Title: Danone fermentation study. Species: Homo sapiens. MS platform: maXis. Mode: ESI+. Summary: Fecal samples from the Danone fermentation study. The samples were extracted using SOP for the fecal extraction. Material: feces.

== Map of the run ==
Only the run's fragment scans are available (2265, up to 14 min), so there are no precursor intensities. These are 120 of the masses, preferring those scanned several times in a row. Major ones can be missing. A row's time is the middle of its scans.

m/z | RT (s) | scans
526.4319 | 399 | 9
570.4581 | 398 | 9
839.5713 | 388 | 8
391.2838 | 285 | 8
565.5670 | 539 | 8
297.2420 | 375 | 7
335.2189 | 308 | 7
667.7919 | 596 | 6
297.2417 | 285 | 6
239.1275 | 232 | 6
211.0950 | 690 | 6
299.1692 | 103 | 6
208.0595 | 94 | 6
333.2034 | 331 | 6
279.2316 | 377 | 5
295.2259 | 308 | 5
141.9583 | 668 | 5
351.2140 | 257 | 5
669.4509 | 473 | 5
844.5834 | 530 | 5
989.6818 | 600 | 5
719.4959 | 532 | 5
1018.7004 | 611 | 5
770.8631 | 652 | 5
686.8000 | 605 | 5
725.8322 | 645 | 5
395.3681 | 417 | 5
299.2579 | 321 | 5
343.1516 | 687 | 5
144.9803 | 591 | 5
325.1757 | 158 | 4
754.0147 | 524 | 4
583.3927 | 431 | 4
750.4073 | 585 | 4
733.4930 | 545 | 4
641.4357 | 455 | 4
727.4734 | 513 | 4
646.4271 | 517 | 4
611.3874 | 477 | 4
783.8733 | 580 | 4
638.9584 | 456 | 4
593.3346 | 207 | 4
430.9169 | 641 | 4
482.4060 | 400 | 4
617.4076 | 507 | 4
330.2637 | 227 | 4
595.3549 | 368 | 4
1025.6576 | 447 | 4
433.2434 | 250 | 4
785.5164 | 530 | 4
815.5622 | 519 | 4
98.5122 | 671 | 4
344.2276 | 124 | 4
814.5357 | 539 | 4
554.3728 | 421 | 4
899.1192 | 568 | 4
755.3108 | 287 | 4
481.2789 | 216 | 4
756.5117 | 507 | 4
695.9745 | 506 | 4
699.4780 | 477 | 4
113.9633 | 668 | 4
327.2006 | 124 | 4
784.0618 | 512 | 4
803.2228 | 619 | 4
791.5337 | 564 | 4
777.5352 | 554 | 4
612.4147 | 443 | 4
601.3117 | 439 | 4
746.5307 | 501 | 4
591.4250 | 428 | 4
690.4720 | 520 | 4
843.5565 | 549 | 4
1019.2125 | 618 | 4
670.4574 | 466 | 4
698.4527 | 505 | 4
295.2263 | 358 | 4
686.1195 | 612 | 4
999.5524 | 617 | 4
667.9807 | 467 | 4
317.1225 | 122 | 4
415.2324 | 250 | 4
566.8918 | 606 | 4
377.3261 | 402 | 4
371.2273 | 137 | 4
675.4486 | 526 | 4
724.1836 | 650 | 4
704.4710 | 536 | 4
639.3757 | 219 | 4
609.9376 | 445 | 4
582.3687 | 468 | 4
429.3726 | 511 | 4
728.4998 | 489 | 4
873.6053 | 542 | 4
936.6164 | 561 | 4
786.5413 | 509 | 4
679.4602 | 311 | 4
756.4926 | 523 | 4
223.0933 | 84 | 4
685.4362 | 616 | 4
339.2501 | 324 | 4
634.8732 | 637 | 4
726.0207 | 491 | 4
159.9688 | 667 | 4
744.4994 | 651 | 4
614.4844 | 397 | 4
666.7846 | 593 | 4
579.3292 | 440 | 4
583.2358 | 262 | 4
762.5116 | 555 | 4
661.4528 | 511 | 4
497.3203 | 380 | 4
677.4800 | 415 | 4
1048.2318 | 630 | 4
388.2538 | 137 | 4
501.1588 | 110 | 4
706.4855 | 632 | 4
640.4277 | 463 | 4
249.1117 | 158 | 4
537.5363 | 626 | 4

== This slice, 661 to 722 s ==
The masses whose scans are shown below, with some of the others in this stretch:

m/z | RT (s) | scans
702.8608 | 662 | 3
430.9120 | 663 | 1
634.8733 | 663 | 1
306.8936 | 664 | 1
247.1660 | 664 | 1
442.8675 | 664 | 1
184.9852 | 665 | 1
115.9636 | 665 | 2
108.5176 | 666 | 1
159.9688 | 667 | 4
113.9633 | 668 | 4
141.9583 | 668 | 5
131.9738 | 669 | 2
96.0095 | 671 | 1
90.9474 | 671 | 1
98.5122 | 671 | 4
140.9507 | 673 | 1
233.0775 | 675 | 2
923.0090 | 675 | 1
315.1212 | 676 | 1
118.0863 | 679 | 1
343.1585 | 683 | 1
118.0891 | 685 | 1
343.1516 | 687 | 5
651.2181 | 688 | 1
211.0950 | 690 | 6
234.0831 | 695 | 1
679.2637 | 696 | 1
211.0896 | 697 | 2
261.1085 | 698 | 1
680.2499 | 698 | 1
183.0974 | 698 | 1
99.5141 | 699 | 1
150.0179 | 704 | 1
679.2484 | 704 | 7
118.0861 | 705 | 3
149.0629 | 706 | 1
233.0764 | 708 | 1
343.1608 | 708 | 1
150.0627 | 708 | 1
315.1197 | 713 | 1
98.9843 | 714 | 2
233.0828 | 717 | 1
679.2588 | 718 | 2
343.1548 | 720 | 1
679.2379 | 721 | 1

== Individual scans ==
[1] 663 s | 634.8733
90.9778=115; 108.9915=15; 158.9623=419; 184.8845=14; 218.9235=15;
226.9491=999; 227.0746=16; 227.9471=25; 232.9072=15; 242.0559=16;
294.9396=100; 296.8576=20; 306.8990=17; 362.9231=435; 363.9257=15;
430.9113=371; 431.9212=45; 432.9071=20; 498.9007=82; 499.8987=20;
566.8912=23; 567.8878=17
Reads as salt cluster ion. (p = 0.80)

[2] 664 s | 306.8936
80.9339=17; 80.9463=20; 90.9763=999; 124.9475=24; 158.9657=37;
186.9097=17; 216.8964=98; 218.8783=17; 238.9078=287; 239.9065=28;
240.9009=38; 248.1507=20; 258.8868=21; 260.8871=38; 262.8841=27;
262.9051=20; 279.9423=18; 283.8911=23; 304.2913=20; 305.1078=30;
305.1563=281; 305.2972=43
Reads as inorganic or metal-containing ion. (p = 0.80)

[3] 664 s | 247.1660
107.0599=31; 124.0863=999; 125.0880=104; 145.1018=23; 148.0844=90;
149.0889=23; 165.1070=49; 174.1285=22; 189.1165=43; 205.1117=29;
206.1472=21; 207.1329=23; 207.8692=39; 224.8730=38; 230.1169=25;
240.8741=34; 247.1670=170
Composition C12H19N6+; not identified further. A better scan would help confirm this. (p = 0.97).
Peak assignments: m/z 247.1670 precursor; m/z 124.0863 C6H10N3+

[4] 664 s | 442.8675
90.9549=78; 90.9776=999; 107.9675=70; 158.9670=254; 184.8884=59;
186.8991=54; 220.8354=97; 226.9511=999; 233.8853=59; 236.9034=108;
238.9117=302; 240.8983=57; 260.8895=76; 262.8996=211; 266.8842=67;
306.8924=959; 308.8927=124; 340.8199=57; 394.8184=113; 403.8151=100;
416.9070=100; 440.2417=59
Reads as inorganic or metal-containing ion. (p = 0.65)

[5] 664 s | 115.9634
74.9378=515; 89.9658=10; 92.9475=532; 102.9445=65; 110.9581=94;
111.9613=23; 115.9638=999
Reads as inorganic or metal-containing ion. (p = 0.80)

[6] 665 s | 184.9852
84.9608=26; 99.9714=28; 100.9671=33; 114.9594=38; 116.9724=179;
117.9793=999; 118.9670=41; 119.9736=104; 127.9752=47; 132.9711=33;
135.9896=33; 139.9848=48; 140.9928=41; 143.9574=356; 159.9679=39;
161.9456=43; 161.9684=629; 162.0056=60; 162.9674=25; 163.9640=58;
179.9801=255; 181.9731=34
Reads as inorganic or metal-containing ion. (p = 0.80)

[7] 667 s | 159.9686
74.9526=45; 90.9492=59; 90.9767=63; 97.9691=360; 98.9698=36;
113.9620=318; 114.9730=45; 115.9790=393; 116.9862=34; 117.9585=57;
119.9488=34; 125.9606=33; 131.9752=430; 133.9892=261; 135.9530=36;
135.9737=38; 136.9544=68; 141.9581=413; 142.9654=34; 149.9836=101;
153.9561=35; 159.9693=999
Reads as inorganic or metal-containing ion. (p = 0.80)

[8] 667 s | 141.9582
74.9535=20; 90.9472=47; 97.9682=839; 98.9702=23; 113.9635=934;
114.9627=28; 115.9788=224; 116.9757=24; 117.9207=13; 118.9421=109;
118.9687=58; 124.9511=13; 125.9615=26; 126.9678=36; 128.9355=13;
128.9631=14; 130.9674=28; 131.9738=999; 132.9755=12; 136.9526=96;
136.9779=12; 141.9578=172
Reads as inorganic or metal-containing ion. (p = 0.80)

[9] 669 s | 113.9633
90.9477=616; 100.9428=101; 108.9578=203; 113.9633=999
Reads as iron adduct ion (FeC2H4NO+). A better scan would help confirm this. (p = 0.93)

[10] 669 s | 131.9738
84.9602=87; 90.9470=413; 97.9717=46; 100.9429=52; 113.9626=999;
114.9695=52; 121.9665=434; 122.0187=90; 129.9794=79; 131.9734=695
Reads as inorganic or metal-containing ion. (p = 0.80)

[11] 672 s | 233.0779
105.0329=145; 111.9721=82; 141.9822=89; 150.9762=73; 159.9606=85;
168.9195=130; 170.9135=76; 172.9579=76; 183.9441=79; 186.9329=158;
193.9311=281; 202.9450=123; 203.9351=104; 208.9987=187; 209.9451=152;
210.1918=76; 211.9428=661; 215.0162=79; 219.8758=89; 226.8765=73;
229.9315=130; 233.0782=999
Tentative composition C11H14NaO4+. This ion alone may not settle the call. Some main peaks are unassigned, so the spectrum may be mixed.

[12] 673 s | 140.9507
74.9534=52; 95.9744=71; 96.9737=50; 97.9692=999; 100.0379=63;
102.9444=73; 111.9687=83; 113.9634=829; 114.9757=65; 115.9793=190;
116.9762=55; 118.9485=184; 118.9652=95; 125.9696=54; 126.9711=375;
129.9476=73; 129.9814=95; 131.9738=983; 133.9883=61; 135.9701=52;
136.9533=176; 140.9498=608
Reads as inorganic or metal-containing ion. (p = 0.80)

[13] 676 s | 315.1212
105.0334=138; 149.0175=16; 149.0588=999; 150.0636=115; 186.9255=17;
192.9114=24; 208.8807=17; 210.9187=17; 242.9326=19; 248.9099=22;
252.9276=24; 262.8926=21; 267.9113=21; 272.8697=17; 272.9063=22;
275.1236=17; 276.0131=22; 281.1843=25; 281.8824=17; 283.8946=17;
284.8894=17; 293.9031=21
Likely Diethylene glycol dibenzoate, O=C(OCCOCCOC(=O)c1ccccc1)c1ccccc1 (C18H18O5, [M+H]+). A better scan would help confirm this. (p = 0.82).
Structure candidates for C18H18O5 [M+H]+, most likely first: Diethylene glycol dibenzoate, O=C(OCCOCCOC(=O)c1ccccc1)c1ccccc1 82%; other 18%
Peak assignments: m/z 149.0588 C9H9O2+ (piece *CCOC(=O)c1ccccc1); m/z 105.0334 C7H5O+ benzoyl

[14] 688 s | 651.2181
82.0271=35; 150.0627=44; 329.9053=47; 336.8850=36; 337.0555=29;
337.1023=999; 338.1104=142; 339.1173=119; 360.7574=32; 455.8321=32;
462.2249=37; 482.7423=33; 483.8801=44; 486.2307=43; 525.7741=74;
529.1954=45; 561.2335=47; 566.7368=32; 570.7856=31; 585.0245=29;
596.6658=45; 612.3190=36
Composition C36H36NaO10+; not identified further. A better scan would help confirm this. (p = 0.96).
Peak assignments: m/z 529.1954 C33H30NaO5+; m/z 339.1173 C27H15+

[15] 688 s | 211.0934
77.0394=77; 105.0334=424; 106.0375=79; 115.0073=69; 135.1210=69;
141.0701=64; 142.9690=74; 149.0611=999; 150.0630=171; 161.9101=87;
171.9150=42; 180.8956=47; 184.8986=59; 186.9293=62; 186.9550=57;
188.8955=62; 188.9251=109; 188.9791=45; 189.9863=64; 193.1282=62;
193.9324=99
Tentative composition C9H16NaO4+. A better scan would help confirm this.

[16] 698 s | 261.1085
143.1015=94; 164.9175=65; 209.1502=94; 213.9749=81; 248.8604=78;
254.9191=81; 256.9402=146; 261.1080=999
Tentative composition C13H18NaO4+. This ion alone may not settle the call.

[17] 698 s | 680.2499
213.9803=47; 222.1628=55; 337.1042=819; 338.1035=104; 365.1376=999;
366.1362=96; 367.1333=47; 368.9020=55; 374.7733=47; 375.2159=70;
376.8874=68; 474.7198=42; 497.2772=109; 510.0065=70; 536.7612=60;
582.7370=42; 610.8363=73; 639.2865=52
Tentative composition C35H35N8O5S+. The selected precursor is its M+1 isotope peak. (p = 0.60)

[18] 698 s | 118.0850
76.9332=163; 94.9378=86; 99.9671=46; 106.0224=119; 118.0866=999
Reads as inorganic or metal-containing ion. A better scan would help confirm this. (p = 0.57)

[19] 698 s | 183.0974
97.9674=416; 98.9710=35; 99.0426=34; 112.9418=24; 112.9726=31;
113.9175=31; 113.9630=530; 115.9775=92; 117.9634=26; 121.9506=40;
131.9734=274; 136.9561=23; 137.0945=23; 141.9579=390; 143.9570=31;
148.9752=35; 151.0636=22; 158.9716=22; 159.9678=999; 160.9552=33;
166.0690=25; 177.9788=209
Reads as inorganic or metal-containing ion. (p = 0.80)

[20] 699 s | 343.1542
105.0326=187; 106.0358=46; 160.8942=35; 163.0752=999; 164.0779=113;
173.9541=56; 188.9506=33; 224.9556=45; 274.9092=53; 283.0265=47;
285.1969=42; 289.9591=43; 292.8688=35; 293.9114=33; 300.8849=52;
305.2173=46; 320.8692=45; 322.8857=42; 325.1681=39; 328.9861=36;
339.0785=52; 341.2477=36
[M+H]+ of C20H22O5; a weak lead is Di(propylene glycol) dibenzoate, CC(COCC(C)OC(=O)c1ccccc1)OC(=O)c1ccccc1 or something close to it. A better scan would help confirm this. (p = 0.69).
Structure candidates for C20H22O5 [M+H]+, most likely first: Di(propylene glycol) dibenzoate, CC(COCC(C)OC(=O)c1ccccc1)OC(=O)c1ccccc1 46%; 2-(2-benzoyloxypropoxy)propyl benzoate, CC(COC(=O)c1ccccc1)OCC(C)OC(=O)c1ccccc1 5%; 3-(3-benzoyloxypropoxy)propyl benzoate, O=C(OCCCOCCCOC(=O)c1ccccc1)c1ccccc1 4%; other 45%
Peak assignments: m/z 163.0752 C10H11O2+; m/z 105.0326 C7H5O+

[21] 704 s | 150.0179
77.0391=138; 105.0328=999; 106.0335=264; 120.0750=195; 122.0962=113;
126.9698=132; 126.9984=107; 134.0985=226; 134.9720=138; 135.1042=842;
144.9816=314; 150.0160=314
Unassigned.

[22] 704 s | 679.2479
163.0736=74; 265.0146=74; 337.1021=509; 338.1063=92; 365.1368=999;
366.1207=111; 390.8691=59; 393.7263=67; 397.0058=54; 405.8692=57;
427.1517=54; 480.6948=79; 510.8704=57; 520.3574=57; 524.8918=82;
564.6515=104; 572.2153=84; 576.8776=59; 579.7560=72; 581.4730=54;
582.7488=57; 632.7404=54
Tentative composition C35H35N8O5S+. A better scan would help confirm this. (p = 0.72).
Structure candidates for C35H34N8O5S [M+H]+, most likely first: [C-]#[N+]C(=Cc1cc2c(s1)-c1ccc(N(C)CCOC(=O)NCc3ccc(COc4nc(N)nc5nc[nH]c45)cc3)cc1C2(C)C)C(=O)OC 13%; COC(=O)C(C#N)=Cc1cc2c(s1)-c1ccc(N(C)CCOC(=O)NCc3ccc(COc4nc(N)nc5nc[nH]c45)cc3)cc1C2(C)C 7%; other 80%

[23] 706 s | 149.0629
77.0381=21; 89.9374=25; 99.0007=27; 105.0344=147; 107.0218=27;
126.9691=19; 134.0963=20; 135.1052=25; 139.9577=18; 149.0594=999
Not annotated.

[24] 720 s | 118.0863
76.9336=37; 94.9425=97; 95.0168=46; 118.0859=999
Composition C5H12NO2+; not identified further.

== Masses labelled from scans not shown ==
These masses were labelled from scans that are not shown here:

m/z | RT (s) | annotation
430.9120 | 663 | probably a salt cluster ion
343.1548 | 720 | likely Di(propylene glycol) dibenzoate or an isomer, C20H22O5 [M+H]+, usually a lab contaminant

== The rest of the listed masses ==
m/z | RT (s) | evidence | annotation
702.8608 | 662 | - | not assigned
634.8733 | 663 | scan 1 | probably a salt cluster ion
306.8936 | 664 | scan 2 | probably an inorganic or metal-containing ion
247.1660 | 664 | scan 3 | probably C12H19N6+
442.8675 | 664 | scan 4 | probably an inorganic or metal-containing ion
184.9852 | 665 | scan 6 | probably an inorganic or metal-containing ion
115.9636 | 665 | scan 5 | probably an inorganic or metal-containing ion
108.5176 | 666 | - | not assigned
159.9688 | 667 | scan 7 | probably an inorganic or metal-containing ion
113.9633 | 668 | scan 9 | probably an iron adduct ion
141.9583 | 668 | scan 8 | probably an inorganic or metal-containing ion
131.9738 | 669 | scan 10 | probably an inorganic or metal-containing ion
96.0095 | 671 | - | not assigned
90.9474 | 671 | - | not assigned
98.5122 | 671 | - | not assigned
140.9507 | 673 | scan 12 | probably an inorganic or metal-containing ion
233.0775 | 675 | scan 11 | tentatively C11H14NaO4+ (the spectrum may be mixed)
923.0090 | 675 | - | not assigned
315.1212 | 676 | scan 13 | likely Diethylene glycol dibenzoate, C18H18O5 [M+H]+, usually a lab contaminant
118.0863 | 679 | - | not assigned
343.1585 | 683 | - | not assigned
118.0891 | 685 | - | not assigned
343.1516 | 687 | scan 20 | tentatively Di(propylene glycol) dibenzoate or an isomer, C20H22O5 [M+H]+, usually a lab contaminant
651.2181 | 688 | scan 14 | probably C36H36NaO10+
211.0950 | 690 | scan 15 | tentatively C9H16NaO4+
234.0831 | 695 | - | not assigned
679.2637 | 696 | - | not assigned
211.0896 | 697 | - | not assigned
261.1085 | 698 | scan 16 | tentatively C13H18NaO4+
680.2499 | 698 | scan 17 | perhaps an isotope peak of C35H35N8O5S+
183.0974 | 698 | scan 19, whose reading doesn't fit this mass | not assigned
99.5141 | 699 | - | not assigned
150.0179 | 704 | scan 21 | not assigned
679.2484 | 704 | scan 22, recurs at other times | tentatively C35H35N8O5S+ (perhaps background, or a peak's tail)
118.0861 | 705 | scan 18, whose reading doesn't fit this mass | not assigned
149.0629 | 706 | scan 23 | not assigned
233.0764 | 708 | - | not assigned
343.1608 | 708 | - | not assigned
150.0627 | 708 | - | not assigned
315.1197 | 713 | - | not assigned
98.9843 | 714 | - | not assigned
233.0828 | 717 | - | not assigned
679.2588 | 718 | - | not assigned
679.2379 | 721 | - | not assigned